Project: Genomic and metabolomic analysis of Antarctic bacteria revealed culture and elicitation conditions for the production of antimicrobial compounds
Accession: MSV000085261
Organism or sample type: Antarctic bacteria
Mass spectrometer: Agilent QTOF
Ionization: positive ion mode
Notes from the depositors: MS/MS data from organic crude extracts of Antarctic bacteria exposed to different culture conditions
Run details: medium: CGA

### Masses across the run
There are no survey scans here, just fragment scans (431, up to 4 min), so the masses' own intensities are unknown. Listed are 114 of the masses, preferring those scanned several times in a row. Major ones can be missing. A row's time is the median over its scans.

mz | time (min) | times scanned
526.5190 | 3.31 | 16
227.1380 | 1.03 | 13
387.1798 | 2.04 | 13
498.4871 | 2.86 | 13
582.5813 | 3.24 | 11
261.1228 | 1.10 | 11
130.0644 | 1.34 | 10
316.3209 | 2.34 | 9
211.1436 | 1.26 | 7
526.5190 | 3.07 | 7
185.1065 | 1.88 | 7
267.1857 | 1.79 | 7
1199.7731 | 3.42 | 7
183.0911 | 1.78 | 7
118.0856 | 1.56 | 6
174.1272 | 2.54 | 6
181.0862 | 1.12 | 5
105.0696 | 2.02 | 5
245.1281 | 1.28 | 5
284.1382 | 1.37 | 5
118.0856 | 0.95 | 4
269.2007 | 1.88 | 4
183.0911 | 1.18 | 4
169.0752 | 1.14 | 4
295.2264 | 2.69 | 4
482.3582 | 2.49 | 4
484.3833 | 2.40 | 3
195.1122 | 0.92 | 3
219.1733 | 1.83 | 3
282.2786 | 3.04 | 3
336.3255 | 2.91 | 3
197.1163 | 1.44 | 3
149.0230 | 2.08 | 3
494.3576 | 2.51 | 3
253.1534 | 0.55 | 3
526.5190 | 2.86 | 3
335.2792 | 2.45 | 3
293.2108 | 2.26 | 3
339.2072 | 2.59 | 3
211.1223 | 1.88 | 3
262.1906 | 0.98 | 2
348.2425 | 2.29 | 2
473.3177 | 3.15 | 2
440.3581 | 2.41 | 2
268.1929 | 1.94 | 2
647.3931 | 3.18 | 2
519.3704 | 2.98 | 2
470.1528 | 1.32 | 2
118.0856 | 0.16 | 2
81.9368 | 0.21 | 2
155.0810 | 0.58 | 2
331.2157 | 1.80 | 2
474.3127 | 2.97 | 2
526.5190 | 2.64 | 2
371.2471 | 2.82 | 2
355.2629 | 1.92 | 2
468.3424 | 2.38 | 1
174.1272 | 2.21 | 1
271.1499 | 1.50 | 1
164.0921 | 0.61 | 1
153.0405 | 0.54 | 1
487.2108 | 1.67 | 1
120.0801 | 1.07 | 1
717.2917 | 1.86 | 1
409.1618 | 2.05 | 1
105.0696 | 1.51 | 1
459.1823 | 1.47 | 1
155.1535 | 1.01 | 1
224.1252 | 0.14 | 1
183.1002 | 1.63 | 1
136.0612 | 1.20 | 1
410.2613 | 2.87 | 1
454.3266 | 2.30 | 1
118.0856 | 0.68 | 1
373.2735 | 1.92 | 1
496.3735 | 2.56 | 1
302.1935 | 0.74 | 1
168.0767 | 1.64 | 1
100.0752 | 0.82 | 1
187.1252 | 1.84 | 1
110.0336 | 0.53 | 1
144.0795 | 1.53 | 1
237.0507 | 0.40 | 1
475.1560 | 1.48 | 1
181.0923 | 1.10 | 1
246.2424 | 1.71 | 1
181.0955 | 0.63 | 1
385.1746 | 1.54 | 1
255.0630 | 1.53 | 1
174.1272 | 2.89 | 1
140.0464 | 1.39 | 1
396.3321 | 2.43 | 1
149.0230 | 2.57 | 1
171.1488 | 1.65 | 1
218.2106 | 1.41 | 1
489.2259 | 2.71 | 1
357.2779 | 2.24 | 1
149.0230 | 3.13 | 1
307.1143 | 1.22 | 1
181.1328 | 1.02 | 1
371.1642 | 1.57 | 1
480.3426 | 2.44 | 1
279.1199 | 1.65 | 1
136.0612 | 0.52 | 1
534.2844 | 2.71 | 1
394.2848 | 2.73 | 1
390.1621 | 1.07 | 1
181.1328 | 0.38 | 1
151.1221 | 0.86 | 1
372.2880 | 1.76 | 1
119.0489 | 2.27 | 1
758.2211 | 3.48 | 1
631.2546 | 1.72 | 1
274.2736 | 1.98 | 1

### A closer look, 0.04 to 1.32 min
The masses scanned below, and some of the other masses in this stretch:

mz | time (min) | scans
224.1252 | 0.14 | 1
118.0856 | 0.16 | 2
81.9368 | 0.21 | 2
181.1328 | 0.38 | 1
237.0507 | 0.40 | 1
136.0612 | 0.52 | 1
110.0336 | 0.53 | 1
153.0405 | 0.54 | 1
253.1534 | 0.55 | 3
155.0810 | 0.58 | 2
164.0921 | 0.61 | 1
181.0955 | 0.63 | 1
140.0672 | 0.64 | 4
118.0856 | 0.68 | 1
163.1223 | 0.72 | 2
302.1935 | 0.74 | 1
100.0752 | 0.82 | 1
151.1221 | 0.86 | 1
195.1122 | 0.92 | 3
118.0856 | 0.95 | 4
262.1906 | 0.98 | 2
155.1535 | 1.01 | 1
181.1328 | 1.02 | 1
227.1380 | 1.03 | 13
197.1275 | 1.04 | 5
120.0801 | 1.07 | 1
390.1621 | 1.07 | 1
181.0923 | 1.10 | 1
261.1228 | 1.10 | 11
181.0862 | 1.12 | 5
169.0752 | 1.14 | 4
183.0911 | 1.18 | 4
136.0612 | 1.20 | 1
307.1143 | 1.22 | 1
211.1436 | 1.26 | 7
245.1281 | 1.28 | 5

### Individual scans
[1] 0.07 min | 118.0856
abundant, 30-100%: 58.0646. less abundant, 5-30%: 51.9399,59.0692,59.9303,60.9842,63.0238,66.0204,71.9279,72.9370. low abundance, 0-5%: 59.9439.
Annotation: The ion is C5H12NO2+. (p = 0.97). Class: Carboxylic acids and derivatives.
Fragment ions:
  58.0646 C3H8N+

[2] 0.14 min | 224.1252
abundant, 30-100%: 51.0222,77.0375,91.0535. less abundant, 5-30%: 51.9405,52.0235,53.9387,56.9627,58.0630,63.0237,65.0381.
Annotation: Tentative composition C12H18NO3+. A better scan would help confirm this. (p = 0.88).
Fragment ions:
  91.0535 C7H7+
  77.0375 C6H5+
  65.0381 C5H5+
  63.0237 C5H3+
  51.0222 C4H3+

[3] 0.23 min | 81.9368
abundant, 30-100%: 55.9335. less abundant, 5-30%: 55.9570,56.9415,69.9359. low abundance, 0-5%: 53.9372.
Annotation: Reads as inorganic or metal-containing ion. (p = 0.80)

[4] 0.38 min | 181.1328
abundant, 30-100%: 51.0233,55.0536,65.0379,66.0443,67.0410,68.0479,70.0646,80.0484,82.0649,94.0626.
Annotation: C10H17N2O+; most likely C10H16N2O as [M+H]+. No structure assigned. (p = 0.89).
Fragment ions:
  82.0649 C5H8N+
  80.0484 C5H6N+
  70.0646 C4H8N+
  68.0479 C4H6N+
  65.0379 C5H5+
  55.0536 C4H7+
  51.0233 C4H3+

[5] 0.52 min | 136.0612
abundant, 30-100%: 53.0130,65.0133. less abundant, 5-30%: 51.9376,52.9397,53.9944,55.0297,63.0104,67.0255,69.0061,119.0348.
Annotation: The ion is C5H6N5+. (p = 1.00).
Fragment ions:
  119.0348 C5H3N4+
  65.0133 C3HN2+
  55.0297 C2H3N2+
  53.0130 C2HN2+

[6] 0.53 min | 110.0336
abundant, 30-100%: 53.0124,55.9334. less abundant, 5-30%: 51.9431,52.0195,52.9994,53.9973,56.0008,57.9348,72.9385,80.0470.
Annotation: Fragments with one fitting formula: 53.0124 C2HN2+.

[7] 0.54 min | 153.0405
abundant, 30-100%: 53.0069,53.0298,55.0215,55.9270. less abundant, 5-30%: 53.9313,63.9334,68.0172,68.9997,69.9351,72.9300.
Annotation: Tentative composition C5H5N4O2+. A better scan would help confirm this. Much of the strong signal is not assigned to this ion.

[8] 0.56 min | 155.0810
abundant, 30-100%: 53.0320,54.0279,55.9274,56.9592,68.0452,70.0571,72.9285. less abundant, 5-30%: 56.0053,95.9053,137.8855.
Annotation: Tentative composition C7H11N2O2+. Much of the strong signal is not assigned to this ion.

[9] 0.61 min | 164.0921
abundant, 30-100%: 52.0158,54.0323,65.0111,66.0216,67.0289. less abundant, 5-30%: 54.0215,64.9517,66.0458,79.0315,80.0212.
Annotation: Tentatively 6-dimethylaminopurine, CN(C)c1ncnc2nc[nH]c12 (C7H9N5, [M+H]+). (p = 0.52).
Chance of each structure for C7H9N5 [M+H]+:
  52% 6-dimethylaminopurine, CN(C)c1ncnc2nc[nH]c12
  3% N,N-dimethylpurin-4-amine, CN(C)C12N=CN=CC1=NC=N2
  45% something else
Fragment ions:
  67.0289 C3H3N2+
  54.0323 C3H4N+

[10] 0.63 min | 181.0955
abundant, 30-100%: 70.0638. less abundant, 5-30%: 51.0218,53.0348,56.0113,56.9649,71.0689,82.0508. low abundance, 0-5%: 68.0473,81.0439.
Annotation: The ion is C9H13N2O2+. (p = 0.99).
Fragment ions:
  70.0638 C4H8N+
  56.0113 C2H2NO+
  51.0218 C4H3+

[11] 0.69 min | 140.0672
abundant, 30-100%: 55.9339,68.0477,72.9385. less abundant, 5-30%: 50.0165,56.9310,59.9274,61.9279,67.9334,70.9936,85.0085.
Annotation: The ion is C5H11NNaO2+. Another ion of the same compound would help confirm this. Much of the strong signal is not assigned to this ion.

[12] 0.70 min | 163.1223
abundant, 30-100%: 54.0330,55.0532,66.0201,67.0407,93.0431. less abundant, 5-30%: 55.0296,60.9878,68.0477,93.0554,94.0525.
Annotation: C10H15N2+; most likely C10H14N2 as [M+H]+. No structure assigned. (p = 0.83).
Fragment ions:
  93.0431 C5H5N2+
  68.0477 C4H6N+
  55.0532 C4H7+
  55.0296 C2H3N2+
  54.0330 C3H4N+

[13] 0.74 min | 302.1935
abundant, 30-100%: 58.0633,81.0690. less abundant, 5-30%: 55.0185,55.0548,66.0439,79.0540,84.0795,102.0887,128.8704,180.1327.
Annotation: C15H28NO5+; most likely C15H27NO5 as [M+H]+. No structure assigned. (p = 0.75).
Chance of each structure for C15H27NO5 [M+H]+:
  11% CC1(C)CC(OC(=O)CCC(=O)O)CC(C)(C)N1CCO
  4% CC1(C)CC(O)CC(C)(C)N1CCOC(=O)CCC(=O)O
  85% something else
Fragment ions:
  84.0795 C5H10N+
  81.0690 C6H9+
  79.0540 C6H7+
  58.0633 C3H8N+
  55.0548 C4H7+
  55.0185 C3H3O+

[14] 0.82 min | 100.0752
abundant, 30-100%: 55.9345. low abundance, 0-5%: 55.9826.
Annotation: The ion is C5H10NO+. A better scan would help confirm this. Much of the strong signal is not assigned to this ion.

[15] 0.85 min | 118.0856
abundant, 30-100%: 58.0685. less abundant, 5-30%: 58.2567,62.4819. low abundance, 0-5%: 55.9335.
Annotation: The ion is C5H12NO2+. A better scan would help confirm this. Much of the strong signal is not assigned to this ion.

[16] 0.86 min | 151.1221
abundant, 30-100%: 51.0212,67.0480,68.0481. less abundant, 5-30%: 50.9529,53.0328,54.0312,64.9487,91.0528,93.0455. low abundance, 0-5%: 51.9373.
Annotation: C9H15N2+; most likely C9H14N2 as [M+H]+. No structure assigned. (p = 0.85).
Chance of each structure for C9H14N2 [M+H]+:
  43% Pheniprazine, CC(Cc1ccccc1)NN
  3% 1-but-3-ynyl-2-pent-1-ynylhydrazine, C#CCCNNC#CCCC
  54% something else
Fragment ions:
  93.0455 C5H5N2+
  91.0528 C7H7+
  68.0481 C4H6N+
  51.0212 C4H3+

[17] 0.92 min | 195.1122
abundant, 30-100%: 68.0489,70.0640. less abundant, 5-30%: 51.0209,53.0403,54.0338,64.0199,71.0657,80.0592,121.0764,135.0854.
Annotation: Tentatively O=C1C2CCCN2C(=O)C2CCCN12 or a related isomer (C10H14N2O2, [M+H]+). A better scan would help confirm this. (p = 0.57).
Fragment ions:
  121.0764 C7H9N2+
  70.0640 C4H8N+
  68.0489 C4H6N+
  54.0338 C3H4N+

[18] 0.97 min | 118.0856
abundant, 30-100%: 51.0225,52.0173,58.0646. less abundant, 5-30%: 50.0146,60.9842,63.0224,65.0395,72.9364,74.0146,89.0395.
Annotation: The ion is C5H12NO2+. (p = 1.00). Class: Carboxylic acids and derivatives.
Fragment ions:
  65.0395 C5H5+
  58.0646 C3H8N+
  52.0173 C3H2N+
  51.0225 C4H3+

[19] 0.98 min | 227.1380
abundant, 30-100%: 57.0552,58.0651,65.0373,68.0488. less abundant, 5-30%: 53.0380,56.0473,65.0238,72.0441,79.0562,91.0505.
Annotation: Tentative composition C11H19N2O3+. (p = 0.58).
Fragment ions:
  91.0505 C2H7N2O2+
  72.0441 C3H6NO+
  68.0488 C4H6N+
  65.0373 C5H5+
  65.0238 CH5O3+
  58.0651 C3H8N+
  53.0380 C4H5+

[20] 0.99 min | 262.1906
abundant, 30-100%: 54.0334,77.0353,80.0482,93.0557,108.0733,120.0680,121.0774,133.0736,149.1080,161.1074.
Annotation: Fragments with one fitting formula: 54.0334 C3H4N+. Tentative formulas, best first: C15H24N3O+, score 0.23.

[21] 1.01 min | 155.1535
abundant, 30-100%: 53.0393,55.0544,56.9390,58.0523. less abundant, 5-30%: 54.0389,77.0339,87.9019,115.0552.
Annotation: C9H19N2+; most likely C9H18N2 as [M+H]+. No structure assigned. (p = 0.73).
Chance of each structure for C9H18N2 [M+H]+:
  10% 2-[5-(aziridin-2-yl)pentyl]aziridine, C(CCC1CN1)CCC1CN1
  90% something else
Fragment ions:
  55.0544 C4H7+
  53.0393 C4H5+

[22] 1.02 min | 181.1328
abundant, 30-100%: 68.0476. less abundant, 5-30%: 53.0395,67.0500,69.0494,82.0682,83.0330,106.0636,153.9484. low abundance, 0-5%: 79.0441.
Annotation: C10H17N2O+; most likely C10H16N2O as [M+H]+. No structure assigned. (p = 0.73).
Chance of each structure for C10H16N2O [M+H]+:
  4% C#CCN1CC(C)C(=NO)CC1C
  3% N-cyclobutyloxy-1-azabicyclo[2.2.1]heptan-3-imine, C1CC(ON=C2CN3CCC2C3)C1
  3% N#CCC(O)CCN1C=CCCC1 (in silico)
  90% something else
Fragment ions:
  106.0636 C7H8N+
  68.0476 C4H6N+
  53.0395 C4H5+

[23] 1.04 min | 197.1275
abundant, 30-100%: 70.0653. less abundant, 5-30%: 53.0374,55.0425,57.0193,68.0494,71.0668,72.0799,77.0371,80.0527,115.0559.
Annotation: C10H17N2O2+; most likely C10H16N2O2 as [M+H]+. No structure assigned. (p = 0.78).
Fragment ions:
  77.0371 C6H5+
  72.0799 C4H10N+
  70.0653 C4H8N+
  68.0494 C4H6N+
  53.0374 C4H5+

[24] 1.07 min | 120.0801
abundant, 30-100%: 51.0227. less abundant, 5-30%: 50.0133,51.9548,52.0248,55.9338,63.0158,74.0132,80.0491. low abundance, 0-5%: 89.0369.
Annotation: The ion is C8H10N+. (p = 1.00).
Fragment ions:
  89.0369 C7H5+
  80.0491 C5H6N+
  51.0227 C4H3+

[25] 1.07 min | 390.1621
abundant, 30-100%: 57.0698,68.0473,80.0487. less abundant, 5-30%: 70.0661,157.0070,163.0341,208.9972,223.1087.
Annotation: Tentative composition C17H25N3NaO6+. Another ion of the same compound would help confirm this. (p = 0.72).
Fragment ions:
  163.0341 C4H7N2O5+
  80.0487 C5H6N+
  70.0661 C4H8N+
  68.0473 C2H7NNa+
  57.0698 C4H9+

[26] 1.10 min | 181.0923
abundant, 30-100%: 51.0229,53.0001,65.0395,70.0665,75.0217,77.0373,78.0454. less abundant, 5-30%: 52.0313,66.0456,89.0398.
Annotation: No annotation.

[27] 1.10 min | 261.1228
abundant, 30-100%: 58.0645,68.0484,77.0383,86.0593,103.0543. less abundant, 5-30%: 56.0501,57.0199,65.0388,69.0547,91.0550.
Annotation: C14H17N2O3+; most likely C14H16N2O3 as [M+H]+. No structure assigned. (p = 0.97). Class: Carboxylic acids and derivatives.
Chance of each structure for C14H16N2O3 [M+H]+:
  33% cyclo(Phe-4-Hyp), O=C1C(Cc2ccccc2)N=C(O)C2CC(O)CN12
  7% cyclo(-L-Phe-D-6-Hyp), O=C1C(Cc2ccccc2)N=C(O)C2(O)CCCN12
  6% CC12CCC(=O)N1C(Cc1ccccc1)C(=O)N2O
  5% O=C1NC(Cc2ccccc2)C(=O)N2CCC(O)C12
  49% something else
Fragment ions:
  103.0543 C8H7+
  91.0550 C7H7+
  86.0593 C4H8NO+
  77.0383 C6H5+
  68.0484 C4H6N+
  65.0388 C5H5+
  58.0645 C3H8N+
  56.0501 C3H6N+

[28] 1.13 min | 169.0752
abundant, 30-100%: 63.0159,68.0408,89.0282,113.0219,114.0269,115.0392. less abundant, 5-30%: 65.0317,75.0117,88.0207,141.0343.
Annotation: The ion is C11H9N2+. A better scan would help confirm this. Much of the strong signal is not assigned to this ion.

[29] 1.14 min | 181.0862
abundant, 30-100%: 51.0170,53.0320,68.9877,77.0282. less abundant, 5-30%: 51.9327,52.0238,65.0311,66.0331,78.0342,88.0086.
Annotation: Tentative composition C10H13O3+. A better scan would help confirm this. Much of the strong signal is not assigned to this ion.

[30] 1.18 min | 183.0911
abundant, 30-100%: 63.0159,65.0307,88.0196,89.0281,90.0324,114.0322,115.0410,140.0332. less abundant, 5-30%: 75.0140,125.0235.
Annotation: Tentative composition C12H11N2+. A better scan would help confirm this. Much of the strong signal is not assigned to this ion.

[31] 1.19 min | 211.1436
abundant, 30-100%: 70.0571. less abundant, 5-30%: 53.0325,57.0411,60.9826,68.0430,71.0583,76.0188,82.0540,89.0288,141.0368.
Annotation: Tentative composition C11H19N2O2+. A better scan would help confirm this. Much of the strong signal is not assigned to this ion.

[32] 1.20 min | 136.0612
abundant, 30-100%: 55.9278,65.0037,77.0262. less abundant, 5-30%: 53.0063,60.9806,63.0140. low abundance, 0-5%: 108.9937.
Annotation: The ion is C5H6N5+. Much of the strong signal is not assigned to this ion.

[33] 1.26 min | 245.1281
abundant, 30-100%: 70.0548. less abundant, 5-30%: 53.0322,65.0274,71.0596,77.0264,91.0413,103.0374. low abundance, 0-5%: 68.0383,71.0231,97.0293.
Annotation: Tentative composition C14H17N2O2+. A better scan would help confirm this. Much of the strong signal is not assigned to this ion.

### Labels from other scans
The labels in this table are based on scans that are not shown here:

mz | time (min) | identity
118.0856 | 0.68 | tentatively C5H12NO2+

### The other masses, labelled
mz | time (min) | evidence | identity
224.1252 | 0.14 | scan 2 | tentatively C12H18NO3+
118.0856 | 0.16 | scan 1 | C5H12NO2+
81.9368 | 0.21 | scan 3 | probably an inorganic or metal-containing ion
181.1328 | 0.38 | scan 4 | probably C10H16N2O [M+H]+
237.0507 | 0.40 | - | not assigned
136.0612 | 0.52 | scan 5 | C5H6N5+
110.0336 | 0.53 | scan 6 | not assigned
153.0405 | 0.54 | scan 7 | tentatively C5H5N4O2+ (the spectrum may be mixed)
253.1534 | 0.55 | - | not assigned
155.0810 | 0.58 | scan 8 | tentatively C7H11N2O2+ (the spectrum may be mixed)
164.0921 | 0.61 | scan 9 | tentatively 6-dimethylaminopurine, C7H9N5 [M+H]+
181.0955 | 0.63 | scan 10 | C9H13N2O2+
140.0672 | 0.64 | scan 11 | probably C5H11NNaO2+ (the spectrum may be mixed)
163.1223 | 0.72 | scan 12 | probably C10H14N2 [M+H]+
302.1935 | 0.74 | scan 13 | probably C15H27NO5 [M+H]+
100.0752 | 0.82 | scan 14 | probably C5H10NO+ (the spectrum may be mixed)
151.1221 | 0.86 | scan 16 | probably C9H14N2 [M+H]+
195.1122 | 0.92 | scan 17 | tentatively O=C1C2CCCN2C(=O)C2CCCN12 or an isomer, C10H14N2O2 [M+H]+
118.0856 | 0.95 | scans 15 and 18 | probably C5H12NO2+ (the spectrum may be mixed)
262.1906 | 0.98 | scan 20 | not assigned
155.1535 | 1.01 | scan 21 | probably C9H18N2 [M+H]+
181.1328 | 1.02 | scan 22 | probably C10H16N2O [M+H]+
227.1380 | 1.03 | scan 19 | tentatively C11H19N2O3+
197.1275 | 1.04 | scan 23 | probably C10H16N2O2 [M+H]+
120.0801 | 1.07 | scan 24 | C8H10N+
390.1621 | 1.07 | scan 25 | tentatively C17H25N3NaO6+
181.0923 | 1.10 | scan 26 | not assigned
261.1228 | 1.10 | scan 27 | probably C14H16N2O3 [M+H]+
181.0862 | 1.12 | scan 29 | tentatively C10H13O3+ (the spectrum may be mixed)
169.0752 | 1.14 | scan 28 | probably C11H9N2+ (the spectrum may be mixed)
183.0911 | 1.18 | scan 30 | tentatively C12H11N2+ (the spectrum may be mixed)
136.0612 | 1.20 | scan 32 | probably C5H6N5+ (the spectrum may be mixed)
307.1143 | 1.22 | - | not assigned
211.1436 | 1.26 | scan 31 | tentatively C11H19N2O2+ (the spectrum may be mixed)
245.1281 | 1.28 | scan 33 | tentatively C14H17N2O2+ (the spectrum may be mixed)